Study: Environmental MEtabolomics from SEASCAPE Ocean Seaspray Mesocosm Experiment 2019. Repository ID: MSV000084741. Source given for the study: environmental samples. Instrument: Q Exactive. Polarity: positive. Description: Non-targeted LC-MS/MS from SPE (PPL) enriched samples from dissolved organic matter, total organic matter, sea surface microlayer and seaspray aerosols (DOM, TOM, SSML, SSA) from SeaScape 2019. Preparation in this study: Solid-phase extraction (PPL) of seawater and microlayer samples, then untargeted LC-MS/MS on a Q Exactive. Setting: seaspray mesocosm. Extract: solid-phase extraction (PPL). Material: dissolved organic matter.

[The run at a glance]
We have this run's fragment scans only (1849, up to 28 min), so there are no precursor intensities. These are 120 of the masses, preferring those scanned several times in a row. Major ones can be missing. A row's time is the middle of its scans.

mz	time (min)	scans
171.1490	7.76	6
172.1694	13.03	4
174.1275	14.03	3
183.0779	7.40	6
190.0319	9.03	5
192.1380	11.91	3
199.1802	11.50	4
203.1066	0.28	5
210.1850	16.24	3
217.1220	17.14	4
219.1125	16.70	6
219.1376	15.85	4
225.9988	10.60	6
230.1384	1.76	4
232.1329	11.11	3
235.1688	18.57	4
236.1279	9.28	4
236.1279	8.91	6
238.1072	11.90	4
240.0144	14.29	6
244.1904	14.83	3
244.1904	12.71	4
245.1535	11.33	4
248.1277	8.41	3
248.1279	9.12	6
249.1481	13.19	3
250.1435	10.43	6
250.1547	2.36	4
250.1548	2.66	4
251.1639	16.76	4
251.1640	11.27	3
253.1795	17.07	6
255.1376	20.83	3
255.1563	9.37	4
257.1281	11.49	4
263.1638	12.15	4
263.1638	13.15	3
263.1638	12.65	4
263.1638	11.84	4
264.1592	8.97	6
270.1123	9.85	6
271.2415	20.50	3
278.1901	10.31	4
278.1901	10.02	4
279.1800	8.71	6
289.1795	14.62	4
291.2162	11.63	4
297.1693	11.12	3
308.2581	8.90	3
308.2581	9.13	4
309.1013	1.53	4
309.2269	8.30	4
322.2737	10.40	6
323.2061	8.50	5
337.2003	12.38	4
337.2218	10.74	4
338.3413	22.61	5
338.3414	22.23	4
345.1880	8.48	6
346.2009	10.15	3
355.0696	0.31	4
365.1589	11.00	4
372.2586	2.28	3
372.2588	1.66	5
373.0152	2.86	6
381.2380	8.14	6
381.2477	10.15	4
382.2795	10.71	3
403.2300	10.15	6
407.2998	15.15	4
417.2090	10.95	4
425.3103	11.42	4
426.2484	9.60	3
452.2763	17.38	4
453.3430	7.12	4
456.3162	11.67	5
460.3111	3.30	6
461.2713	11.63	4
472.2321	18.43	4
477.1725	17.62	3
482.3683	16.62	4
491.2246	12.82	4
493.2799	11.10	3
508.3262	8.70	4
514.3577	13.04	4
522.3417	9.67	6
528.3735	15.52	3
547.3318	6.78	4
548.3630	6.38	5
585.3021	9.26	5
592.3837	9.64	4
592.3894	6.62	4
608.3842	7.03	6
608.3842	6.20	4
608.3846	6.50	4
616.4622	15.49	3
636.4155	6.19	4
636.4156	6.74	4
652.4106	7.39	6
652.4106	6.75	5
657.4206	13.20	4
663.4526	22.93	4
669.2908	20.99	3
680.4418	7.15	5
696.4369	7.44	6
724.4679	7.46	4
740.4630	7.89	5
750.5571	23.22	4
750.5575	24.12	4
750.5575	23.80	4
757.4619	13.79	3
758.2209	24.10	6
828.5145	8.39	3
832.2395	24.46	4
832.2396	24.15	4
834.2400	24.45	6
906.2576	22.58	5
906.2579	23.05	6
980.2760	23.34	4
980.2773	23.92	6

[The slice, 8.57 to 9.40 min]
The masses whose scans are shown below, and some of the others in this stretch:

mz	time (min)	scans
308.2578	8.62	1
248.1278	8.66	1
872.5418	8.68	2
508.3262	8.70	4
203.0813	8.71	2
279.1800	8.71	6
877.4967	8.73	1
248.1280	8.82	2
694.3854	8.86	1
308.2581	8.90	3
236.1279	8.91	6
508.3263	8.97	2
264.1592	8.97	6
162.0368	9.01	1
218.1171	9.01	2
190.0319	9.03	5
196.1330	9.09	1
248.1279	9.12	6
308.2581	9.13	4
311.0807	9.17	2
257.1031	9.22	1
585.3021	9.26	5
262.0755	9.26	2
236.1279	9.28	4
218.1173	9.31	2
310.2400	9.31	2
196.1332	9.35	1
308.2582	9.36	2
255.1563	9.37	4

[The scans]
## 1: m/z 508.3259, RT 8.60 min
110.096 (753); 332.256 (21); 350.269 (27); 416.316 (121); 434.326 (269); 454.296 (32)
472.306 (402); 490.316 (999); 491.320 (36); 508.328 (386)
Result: Composition C28H46NO7+; not identified further. (p = 0.99).
Fragment ions: m/z 110.096 C7H12N+; m/z 416.316 C26H42NO3+; m/z 434.326 C26H44NO4+; m/z 472.306 C28H42NO5+; m/z 490.316 C28H44NO6+; m/z 508.328 C28H46NO7+ precursor

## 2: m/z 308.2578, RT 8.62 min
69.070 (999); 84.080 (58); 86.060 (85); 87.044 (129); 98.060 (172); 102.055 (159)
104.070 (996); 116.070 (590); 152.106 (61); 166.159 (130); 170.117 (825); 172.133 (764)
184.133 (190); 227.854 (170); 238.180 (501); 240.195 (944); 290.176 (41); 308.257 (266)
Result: Composition C19H34NO2+; not identified further. (p = 1.00).
Fragment ions: m/z 69.070 C5H9+; m/z 84.080 C5H10N+; m/z 86.060 C4H8NO+; m/z 87.044 C4H7O2+; m/z 98.060 C5H8NO+; m/z 102.055 C4H8NO2+; m/z 104.070 C4H10NO2+; m/z 116.070 C5H10NO2+; m/z 152.106 C9H14NO+; m/z 166.159 C11H20N+; m/z 170.117 C9H16NO2+; m/z 172.133 C9H18NO2+; m/z 184.133 C10H18NO2+; m/z 238.180 C14H24NO2+; m/z 240.195 C14H26NO2+; m/z 308.257 C19H34NO2+ precursor

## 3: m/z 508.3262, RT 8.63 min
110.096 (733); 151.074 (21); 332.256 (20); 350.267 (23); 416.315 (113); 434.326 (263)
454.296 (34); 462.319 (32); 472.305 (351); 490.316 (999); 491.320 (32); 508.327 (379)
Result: C28H46NO7+; most likely C28H45NO7 as [M+H]+. No structure assigned. (p = 0.74).
Fragment ions: m/z 110.096 C7H12N+; m/z 416.315 C26H42NO3+; m/z 434.326 C26H44NO4+; m/z 472.305 C28H42NO5+; m/z 490.316 C28H44NO6+; m/z 508.327 C28H46NO7+ precursor
Candidates for C28H45NO7 [M+H]+, with the chance of each: Borrelidin J, CC(CC(C)CC(C)C(O)C(C#N)=CC=CCC(O)C1CCCC1C(=O)O)CC(C)C(O)CC(=O)O, p=8%; CC1CCC2N(C1)CC1C(C(O)C(O)C3(O)C1CC14OCC5(O)C(O)CCC1(C)C5CCC34)C2(C)O (in silico), p=8%; none of these, p=84%

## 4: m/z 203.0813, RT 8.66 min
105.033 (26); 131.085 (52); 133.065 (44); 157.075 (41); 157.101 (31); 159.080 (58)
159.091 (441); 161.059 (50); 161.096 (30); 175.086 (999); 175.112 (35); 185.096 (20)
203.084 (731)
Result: Mass differences fit CO to 175.086, CO2 to 159.091. Ranked ion formulas (unconfirmed): C11H11N2O2+ 0.88. Under C11H11N2O2+: assigned product ions: 175.086 C10H11N2O+, 161.059 C10H9O2+, 159.091 C10H11N2+, 157.075 C10H9N2+, 133.065 C9H9O+, 131.085 C10H11+. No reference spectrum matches.

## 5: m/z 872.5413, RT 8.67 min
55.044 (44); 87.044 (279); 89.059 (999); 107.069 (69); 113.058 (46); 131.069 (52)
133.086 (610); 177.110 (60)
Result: [M+NH4]+ of C38H78O20, probably OCCOCCOCCOCCOCCOCCOCCOCCOCCOCCOCCOCCOCCOCCOCCOCCOCCOCCOCCO. (p = 0.73).
Fragment ions: m/z 87.044 C4H7O2+; m/z 89.059 C4H9O2+ (*CCOCCO); m/z 107.069 C4H11O3+ (*OCCOCCO); m/z 131.069 C6H11O3+; m/z 133.086 C6H13O3+ (*CCOCCOCCO)
Candidates for C38H78O20 [M+NH4]+, with the chance of each: OCCOCCOCCOCCOCCOCCOCCOCCOCCOCCOCCOCCOCCOCCOCCOCCOCCOCCOCCO, p=73%; none of these, p=27%

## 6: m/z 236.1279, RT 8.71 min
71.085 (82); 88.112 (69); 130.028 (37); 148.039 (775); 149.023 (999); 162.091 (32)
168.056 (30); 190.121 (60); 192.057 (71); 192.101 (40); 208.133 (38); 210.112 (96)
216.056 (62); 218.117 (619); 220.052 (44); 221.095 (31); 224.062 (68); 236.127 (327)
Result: C13H18NO3+; most likely C13H17NO3 as [M+H]+. No structure assigned. (p = 0.97).
Fragment ions: m/z 71.085 C5H11+; m/z 88.112 C5H14N+; m/z 148.039 C8H6NO2+; m/z 149.023 C8H5O3+; m/z 192.101 C11H14NO2+; m/z 210.112 C11H16NO3+; m/z 218.117 C13H16NO2+; m/z 236.127 C13H18NO3+ precursor
Candidates for C13H17NO3 [M+H]+, with the chance of each: 2-(2-methylbutylcarbamoyl)benzoic acid, CCC(C)CNC(=O)c1ccccc1C(=O)O, p=20%; 2-(3-methylbutylcarbamoyl)benzoic acid, CC(C)CCNC(=O)c1ccccc1C(=O)O, p=5%; none of these, p=75%

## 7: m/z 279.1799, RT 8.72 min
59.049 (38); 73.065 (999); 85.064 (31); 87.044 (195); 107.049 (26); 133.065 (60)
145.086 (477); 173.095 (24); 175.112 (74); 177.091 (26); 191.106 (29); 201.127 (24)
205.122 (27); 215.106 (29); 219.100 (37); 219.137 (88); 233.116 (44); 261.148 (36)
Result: C13H27O6+; most likely C13H26O6 as [M+H]+. No structure assigned. (p = 0.86).
Fragment ions: m/z 73.065 C4H9O+; m/z 87.044 C4H7O2+; m/z 133.065 C9H9O+; m/z 145.086 C7H13O3+; m/z 175.112 C12H15O+

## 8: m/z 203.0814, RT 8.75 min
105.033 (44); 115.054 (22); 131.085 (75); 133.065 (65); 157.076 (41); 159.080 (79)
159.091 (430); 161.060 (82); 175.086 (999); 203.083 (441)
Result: Composition C11H11N2O2+; not identified further. (p = 1.00).
Fragment ions: m/z 105.033 C7H5O+; m/z 131.085 C10H11+; m/z 133.065 C9H9O+; m/z 157.076 C10H9N2+; m/z 159.091 C10H11N2+; m/z 161.060 C10H9O2+; m/z 175.086 C10H11N2O+; m/z 203.083 C11H11N2O2+ precursor

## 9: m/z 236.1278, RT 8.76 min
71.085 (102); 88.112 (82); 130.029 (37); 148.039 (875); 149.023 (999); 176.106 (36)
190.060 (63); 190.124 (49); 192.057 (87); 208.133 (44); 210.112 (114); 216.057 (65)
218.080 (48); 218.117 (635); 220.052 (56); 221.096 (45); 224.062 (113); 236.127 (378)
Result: C13H18NO3+; most likely C13H17NO3 as [M+H]+. No structure assigned. (p = 0.96).
Fragment ions: m/z 71.085 C5H11+; m/z 88.112 C5H14N+; m/z 148.039 C8H6NO2+; m/z 149.023 C8H5O3+; m/z 208.133 C12H18NO2+; m/z 210.112 C11H16NO3+; m/z 218.117 C13H16NO2+; m/z 236.127 C13H18NO3+ precursor
Candidates for C13H17NO3 [M+H]+, with the chance of each: 2-(2-methylbutylcarbamoyl)benzoic acid, CCC(C)CNC(=O)c1ccccc1C(=O)O, p=19%; 2-(3-methylbutylcarbamoyl)benzoic acid, CC(C)CCNC(=O)c1ccccc1C(=O)O, p=5%; none of these, p=76%

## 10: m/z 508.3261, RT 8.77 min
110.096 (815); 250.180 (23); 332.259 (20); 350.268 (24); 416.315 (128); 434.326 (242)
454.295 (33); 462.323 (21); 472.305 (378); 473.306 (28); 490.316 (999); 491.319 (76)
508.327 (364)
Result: Composition C28H46NO7+; not identified further. (p = 0.99).
Fragment ions: m/z 110.096 C7H12N+; m/z 416.315 C26H42NO3+; m/z 434.326 C26H44NO4+; m/z 472.305 C28H42NO5+; m/z 490.316 C28H44NO6+; m/z 508.327 C28H46NO7+ precursor

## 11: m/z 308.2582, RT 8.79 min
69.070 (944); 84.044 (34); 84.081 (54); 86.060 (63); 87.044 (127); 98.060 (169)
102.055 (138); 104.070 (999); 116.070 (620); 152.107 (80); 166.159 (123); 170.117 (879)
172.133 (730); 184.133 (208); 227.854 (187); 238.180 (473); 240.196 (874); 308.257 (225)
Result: Composition C19H34NO2+; not identified further. (p = 1.00).
Fragment ions: m/z 69.070 C5H9+; m/z 84.081 C5H10N+; m/z 86.060 C4H8NO+; m/z 87.044 C4H7O2+; m/z 98.060 C5H8NO+; m/z 102.055 C4H8NO2+; m/z 104.070 C4H10NO2+; m/z 116.070 C5H10NO2+; m/z 152.107 C9H14NO+; m/z 166.159 C11H20N+; m/z 170.117 C9H16NO2+; m/z 172.133 C9H18NO2+; m/z 184.133 C10H18NO2+; m/z 238.180 C14H24NO2+; m/z 240.196 C14H26NO2+; m/z 308.257 C19H34NO2+ precursor

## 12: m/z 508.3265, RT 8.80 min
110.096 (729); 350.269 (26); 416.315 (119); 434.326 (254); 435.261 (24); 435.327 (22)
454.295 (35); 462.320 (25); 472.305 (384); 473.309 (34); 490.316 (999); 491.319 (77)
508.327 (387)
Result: Composition C28H46NO7+; not identified further. (p = 0.99).
Fragment ions: m/z 110.096 C7H12N+; m/z 416.315 C26H42NO3+; m/z 434.326 C26H44NO4+; m/z 472.305 C28H42NO5+; m/z 490.316 C28H44NO6+; m/z 508.327 C28H46NO7+ precursor

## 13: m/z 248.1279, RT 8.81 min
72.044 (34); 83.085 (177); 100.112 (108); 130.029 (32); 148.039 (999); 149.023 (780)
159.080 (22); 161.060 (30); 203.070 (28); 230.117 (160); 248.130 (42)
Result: [M+H]+ of C14H17NO3, probably 2-(cyclohexylcarbamoyl)benzoic acid, O=C(O)c1ccccc1C(=O)NC1CCCCC1. (p = 0.76).
Fragment ions: m/z 83.085 C6H11+ (*C1CCCCC1); m/z 100.112 C6H14N+ (*NC1CCCCC1); m/z 148.039 C8H6NO2+; m/z 149.023 C8H5O3+ (*C(=O)c1ccccc1C(=O)O); m/z 230.117 C14H16NO2+; m/z 248.130 C14H18NO3+ precursor
Candidates for C14H17NO3 [M+H]+, with the chance of each: 2-(cyclohexylcarbamoyl)benzoic acid, O=C(O)c1ccccc1C(=O)NC1CCCCC1, p=76%; none of these, p=24%

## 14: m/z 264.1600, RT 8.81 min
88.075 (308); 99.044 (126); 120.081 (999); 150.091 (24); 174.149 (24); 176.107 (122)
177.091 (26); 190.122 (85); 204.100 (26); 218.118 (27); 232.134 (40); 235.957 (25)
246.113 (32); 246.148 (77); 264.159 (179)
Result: C15H22NO3+; most likely C15H21NO3 as [M+H]+. No structure assigned. (p = 0.98).
Fragment ions: m/z 88.075 C4H10NO+; m/z 99.044 C5H7O2+; m/z 120.081 C8H10N+; m/z 176.107 C11H14NO+; m/z 190.122 C12H16NO+; m/z 246.148 C15H20NO2+; m/z 264.159 C15H22NO3+ precursor

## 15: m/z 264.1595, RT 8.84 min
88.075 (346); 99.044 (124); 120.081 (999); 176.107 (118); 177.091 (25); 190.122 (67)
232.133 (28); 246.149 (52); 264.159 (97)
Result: Composition C15H22NO3+; not identified further. (p = 1.00).
Fragment ions: m/z 88.075 C4H10NO+; m/z 99.044 C5H7O2+; m/z 120.081 C8H10N+; m/z 176.107 C11H14NO+; m/z 190.122 C12H16NO+; m/z 246.149 C15H20NO2+; m/z 264.159 C15H22NO3+ precursor

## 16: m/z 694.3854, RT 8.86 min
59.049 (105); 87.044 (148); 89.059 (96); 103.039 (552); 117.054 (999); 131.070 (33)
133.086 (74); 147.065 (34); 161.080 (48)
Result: Tentatively COC(=O)COCCOCCOCCOCCOCCOCCOCCOCCOCCOCCOCCOCCOCC(=O)O (C29H56O17, [M+NH4]+). (p = 0.62). Class: Carboxylic acids and derivatives.
Fragment ions: m/z 59.049 C3H7O+; m/z 87.044 C4H7O2+; m/z 89.059 C4H9O2+; m/z 103.039 C4H7O3+; m/z 117.054 C5H9O3+; m/z 133.086 C6H13O3+; m/z 161.080 C7H13O4+
Candidates for C29H56O17 [M+NH4]+, with the chance of each: COC(=O)COCCOCCOCCOCCOCCOCCOCCOCCOCCOCCOCCOCCOCC(=O)O, p=62%; none of these, p=38%

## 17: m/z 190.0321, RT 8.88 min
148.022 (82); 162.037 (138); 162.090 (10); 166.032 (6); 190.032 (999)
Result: Composition C10H8NOS+; not identified further. (p = 0.99).
Fragment ions: m/z 148.022 C8H6NS+; m/z 162.037 C9H8NS+; m/z 190.032 C10H8NOS+ precursor
Candidates for C10H9NO2S [M+H-H2O]+, with the chance of each: 3-(1,3-benzothiazol-2-yl)propanoic acid, O=C(O)CCc1nc2ccccc2s1, p=30%; none of these, p=70%

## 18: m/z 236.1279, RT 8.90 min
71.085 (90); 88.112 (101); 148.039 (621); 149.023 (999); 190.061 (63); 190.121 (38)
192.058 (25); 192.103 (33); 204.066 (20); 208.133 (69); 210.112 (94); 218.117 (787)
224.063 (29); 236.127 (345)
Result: C13H18NO3+; most likely C13H17NO3 as [M+H]+. No structure assigned. (p = 0.99).
Fragment ions: m/z 71.085 C5H11+; m/z 88.112 C5H14N+; m/z 148.039 C8H6NO2+; m/z 149.023 C8H5O3+; m/z 208.133 C12H18NO2+; m/z 210.112 C11H16NO3+; m/z 218.117 C13H16NO2+; m/z 236.127 C13H18NO3+ precursor
Candidates for C13H17NO3 [M+H]+, with the chance of each: 2-(2-methylbutylcarbamoyl)benzoic acid, CCC(C)CNC(=O)c1ccccc1C(=O)O, p=20%; 2-(3-methylbutylcarbamoyl)benzoic acid, CC(C)CCNC(=O)c1ccccc1C(=O)O, p=5%; none of these, p=75%

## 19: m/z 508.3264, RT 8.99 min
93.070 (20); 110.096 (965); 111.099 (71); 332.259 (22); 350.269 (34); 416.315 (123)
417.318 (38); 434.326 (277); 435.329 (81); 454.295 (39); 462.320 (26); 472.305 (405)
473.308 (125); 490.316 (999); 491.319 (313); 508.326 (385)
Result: Composition C28H46NO7+; not identified further. (p = 0.99).
Fragment ions: m/z 110.096 C7H12N+; m/z 416.315 C26H42NO3+; m/z 434.326 C26H44NO4+; m/z 472.305 C28H42NO5+; m/z 490.316 C28H44NO6+; m/z 508.326 C28H46NO7+ precursor

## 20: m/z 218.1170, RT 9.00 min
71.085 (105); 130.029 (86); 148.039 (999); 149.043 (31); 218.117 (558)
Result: Composition C13H16NO2+; not identified further. (p = 1.00).
Fragment ions: m/z 71.085 C5H11+; m/z 148.039 C8H6NO2+; m/z 218.117 C13H16NO2+ precursor
Candidates, with the chance of each: 2-pentylisoindole-1,3-dione, CCCCCN1C(=O)c2ccccc2C1=O as [M+H]+, p=17%; 2-(2,2-dimethylpropyl)isoindole-1,3-dione, CC(C)(C)CN1C(=O)c2ccccc2C1=O as [M+H]+, p=5%; 2-[(2S)-2-methylbutyl]isoindole-1,3-dione, CCC(C)CN1C(=O)c2ccccc2C1=O as [M+H]+, p=5%; 2-(3-methylbutyl)isoindole-1,3-dione, CC(C)CCN1C(=O)c2ccccc2C1=O as [M+H]+, p=5%; 2-(3-methylbutylcarbamoyl)benzoic acid, CC(C)CCNC(=O)c1ccccc1C(=O)O as [M+H-H2O]+, p=3%; none of these, p=65%

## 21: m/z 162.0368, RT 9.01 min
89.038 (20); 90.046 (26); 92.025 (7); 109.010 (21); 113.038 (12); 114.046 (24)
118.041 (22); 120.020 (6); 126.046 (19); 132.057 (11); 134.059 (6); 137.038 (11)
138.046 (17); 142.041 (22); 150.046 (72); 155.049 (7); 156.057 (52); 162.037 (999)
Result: Composition C9H8NS+; not identified further. Possibly formed in the source.

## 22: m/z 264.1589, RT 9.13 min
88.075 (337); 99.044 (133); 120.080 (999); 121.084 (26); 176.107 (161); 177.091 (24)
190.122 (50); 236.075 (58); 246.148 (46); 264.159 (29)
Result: Composition C15H22NO3+; not identified further. (p = 1.00).
Fragment ions: m/z 88.075 C4H10NO+; m/z 99.044 C5H7O2+; m/z 120.080 C8H10N+; m/z 176.107 C11H14NO+; m/z 190.122 C12H16NO+; m/z 246.148 C15H20NO2+; m/z 264.159 C15H22NO3+ precursor

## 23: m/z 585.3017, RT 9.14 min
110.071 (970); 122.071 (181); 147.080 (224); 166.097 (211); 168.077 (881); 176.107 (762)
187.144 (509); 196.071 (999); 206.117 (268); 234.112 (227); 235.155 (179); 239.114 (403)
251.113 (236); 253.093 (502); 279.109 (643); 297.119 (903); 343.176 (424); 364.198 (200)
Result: C29H41N6O7+; most likely C29H40N6O7 as [M+H]+. No structure assigned. (p = 0.85). Class: Peptidomimetics.
Fragment ions: m/z 110.071 C5H8N3+; m/z 122.071 C6H8N3+; m/z 147.080 C10H11O+; m/z 166.097 C8H12N3O+; m/z 168.077 C7H10N3O2+; m/z 176.107 C11H14NO+; m/z 187.144 C9H19N2O2+; m/z 196.071 C8H10N3O3+; m/z 206.117 C12H16NO2+; m/z 234.112 C13H16NO3+; m/z 235.155 C12H19N4O+; m/z 239.114 C10H15N4O3+; m/z 251.113 C11H15N4O3+; m/z 253.093 C10H13N4O4+; m/z 279.109 C12H15N4O4+; m/z 297.119 C12H17N4O5+; m/z 343.176 C18H23N4O3+; m/z 364.198 C17H26N5O4+

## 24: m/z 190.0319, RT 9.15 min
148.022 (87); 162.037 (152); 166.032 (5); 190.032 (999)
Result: Composition C10H8NOS+; not identified further. (p = 0.99).
Fragment ions: m/z 148.022 C8H6NS+; m/z 162.037 C9H8NS+; m/z 190.032 C10H8NOS+ precursor
Candidates for C10H9NO2S [M+H-H2O]+, with the chance of each: 3-(1,3-benzothiazol-2-yl)propanoic acid, O=C(O)CCc1nc2ccccc2s1, p=30%; none of these, p=70%

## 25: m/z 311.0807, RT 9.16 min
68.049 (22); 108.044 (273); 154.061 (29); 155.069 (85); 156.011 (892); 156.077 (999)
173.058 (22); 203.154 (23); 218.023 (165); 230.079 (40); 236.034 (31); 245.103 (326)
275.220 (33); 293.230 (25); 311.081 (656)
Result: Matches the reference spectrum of Sulfadimethoxine. Formula C12H14N4O4S, ion [M+H]+, structure COc1cc(NS(=O)(=O)c2ccc(N)cc2)nc(OC)n1.
Fragment ions: m/z 108.044 C6H6NO+; m/z 154.061 C6H8N3O2+ (*Nc1cc(OC)nc(OC)n1); m/z 155.069 C8H11O3+; m/z 156.011 C6H6NO2S+ (*S(=O)(=O)c1ccc(N)cc1); m/z 156.077 C6H10N3O2+ (*Nc1cc(OC)nc(OC)n1); m/z 218.023 C6H8N3O4S+ (*S(=O)(=O)Nc1cc(OC)nc(OC)n1); m/z 245.103 C12H13N4O2+; m/z 311.081 C12H15N4O4S+ precursor

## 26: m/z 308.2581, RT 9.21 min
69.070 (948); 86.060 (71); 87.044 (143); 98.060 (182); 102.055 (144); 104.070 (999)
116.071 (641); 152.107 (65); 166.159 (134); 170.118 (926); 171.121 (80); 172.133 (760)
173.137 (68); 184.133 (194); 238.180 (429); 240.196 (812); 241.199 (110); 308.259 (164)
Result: Composition C19H34NO2+; not identified further. (p = 1.00).
Fragment ions: m/z 69.070 C5H9+; m/z 86.060 C4H8NO+; m/z 87.044 C4H7O2+; m/z 98.060 C5H8NO+; m/z 102.055 C4H8NO2+; m/z 104.070 C4H10NO2+; m/z 116.071 C5H10NO2+; m/z 152.107 C9H14NO+; m/z 166.159 C11H20N+; m/z 170.118 C9H16NO2+; m/z 172.133 C9H18NO2+; m/z 184.133 C10H18NO2+; m/z 238.180 C14H24NO2+; m/z 240.196 C14H26NO2+; m/z 308.259 C19H34NO2+ precursor

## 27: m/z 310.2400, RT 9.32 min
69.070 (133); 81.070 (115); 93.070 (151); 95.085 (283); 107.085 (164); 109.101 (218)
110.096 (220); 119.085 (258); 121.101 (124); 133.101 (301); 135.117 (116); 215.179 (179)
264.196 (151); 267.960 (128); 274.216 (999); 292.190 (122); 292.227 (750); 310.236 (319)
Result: Best ion formula, uncertain: C18H32NO3+. (p = 0.79).
Fragment ions: m/z 69.070 C5H9+; m/z 81.070 C6H9+; m/z 93.070 C7H9+; m/z 95.085 C7H11+; m/z 107.085 C8H11+; m/z 109.101 C8H13+; m/z 110.096 C7H12N+; m/z 119.085 C9H11+; m/z 121.101 C9H13+; m/z 133.101 C10H13+; m/z 135.117 C10H15+; m/z 215.179 C16H23+; m/z 264.196 C16H26NO2+; m/z 274.216 C18H28NO+; m/z 292.227 C18H30NO2+; m/z 310.236 C18H32NO3+ precursor

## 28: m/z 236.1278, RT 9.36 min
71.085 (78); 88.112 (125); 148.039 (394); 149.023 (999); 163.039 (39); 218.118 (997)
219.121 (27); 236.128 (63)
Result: C13H18NO3+; most likely C13H17NO3 as [M+H]+. No structure assigned. (p = 1.00).
Fragment ions: m/z 71.085 C5H11+; m/z 88.112 C5H14N+; m/z 148.039 C8H6NO2+; m/z 149.023 C8H5O3+; m/z 218.118 C13H16NO2+; m/z 236.128 C13H18NO3+ precursor
Candidates for C13H17NO3 [M+H]+, with the chance of each: 2-(2-methylbutylcarbamoyl)benzoic acid, CCC(C)CNC(=O)c1ccccc1C(=O)O, p=20%; 2-(3-methylbutylcarbamoyl)benzoic acid, CC(C)CCNC(=O)c1ccccc1C(=O)O, p=5%; none of these, p=75%

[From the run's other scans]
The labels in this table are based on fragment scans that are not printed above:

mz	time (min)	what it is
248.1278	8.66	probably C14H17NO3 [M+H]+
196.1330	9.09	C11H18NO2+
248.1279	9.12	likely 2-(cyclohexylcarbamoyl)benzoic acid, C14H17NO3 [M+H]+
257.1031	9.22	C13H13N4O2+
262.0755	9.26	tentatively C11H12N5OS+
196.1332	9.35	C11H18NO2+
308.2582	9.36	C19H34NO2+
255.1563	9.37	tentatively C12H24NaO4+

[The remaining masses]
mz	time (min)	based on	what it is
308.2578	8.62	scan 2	C19H34NO2+
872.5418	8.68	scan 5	likely OCCOCCOCCOCCOCCOCCOCCOCCOCCOCCOCCOCCOCCOCCOCCOCCOCCOCCOCCO, C38H78O20 [M+NH4]+, usually a lab contaminant
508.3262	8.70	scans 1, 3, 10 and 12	probably C28H45NO7 [M+H]+
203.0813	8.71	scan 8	C11H11N2O2+
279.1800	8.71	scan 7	probably C13H26O6 [M+H]+
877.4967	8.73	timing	probably [M+Na]+ of the molecule that gives 872.5418 (C38H78O20), usually a lab contaminant
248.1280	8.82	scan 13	likely 2-(cyclohexylcarbamoyl)benzoic acid, C14H17NO3 [M+H]+
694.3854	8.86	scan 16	tentatively COC(=O)COCCOCCOCCOCCOCCOCCOCCOCCOCCOCCOCCOCCOCC(=O)O, C29H56O17 [M+NH4]+, usually a lab contaminant
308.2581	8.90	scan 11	C19H34NO2+
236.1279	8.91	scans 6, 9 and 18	probably C13H17NO3 [M+H]+
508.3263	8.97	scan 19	C28H46NO7+
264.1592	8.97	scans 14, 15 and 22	probably C15H21NO3 [M+H]+
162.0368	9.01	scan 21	probably C9H8NS+
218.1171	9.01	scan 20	C13H16NO2+
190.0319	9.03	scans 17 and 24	C10H8NOS+
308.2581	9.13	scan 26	C19H34NO2+
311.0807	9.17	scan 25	putatively Sulfadimethoxine, C12H14N4O4S [M+H]+, often an added standard
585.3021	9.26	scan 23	probably C29H40N6O7 [M+H]+
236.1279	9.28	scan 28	probably C13H17NO3 [M+H]+
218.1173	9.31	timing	probably [M+H-H2O]+ of the molecule that gives 236.1279 (C13H17NO3)
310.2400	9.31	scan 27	tentatively C18H32NO3+

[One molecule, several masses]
- At 8.68 min, 2 masses probably come from one molecule, likely OCCOCCOCCOCCOCCOCCOCCOCCOCCOCCOCCOCCOCCOCCOCCOCCOCCOCCOCCO (C38H78O20), usually a lab contaminant: 872.5418 [M+NH4]+ and 877.4967 [M+Na]+.
- At 9.28 min, 2 masses probably come from one molecule, C13H17NO3: 236.1279 [M+H]+ and 218.1173 [M+H-H2O]+.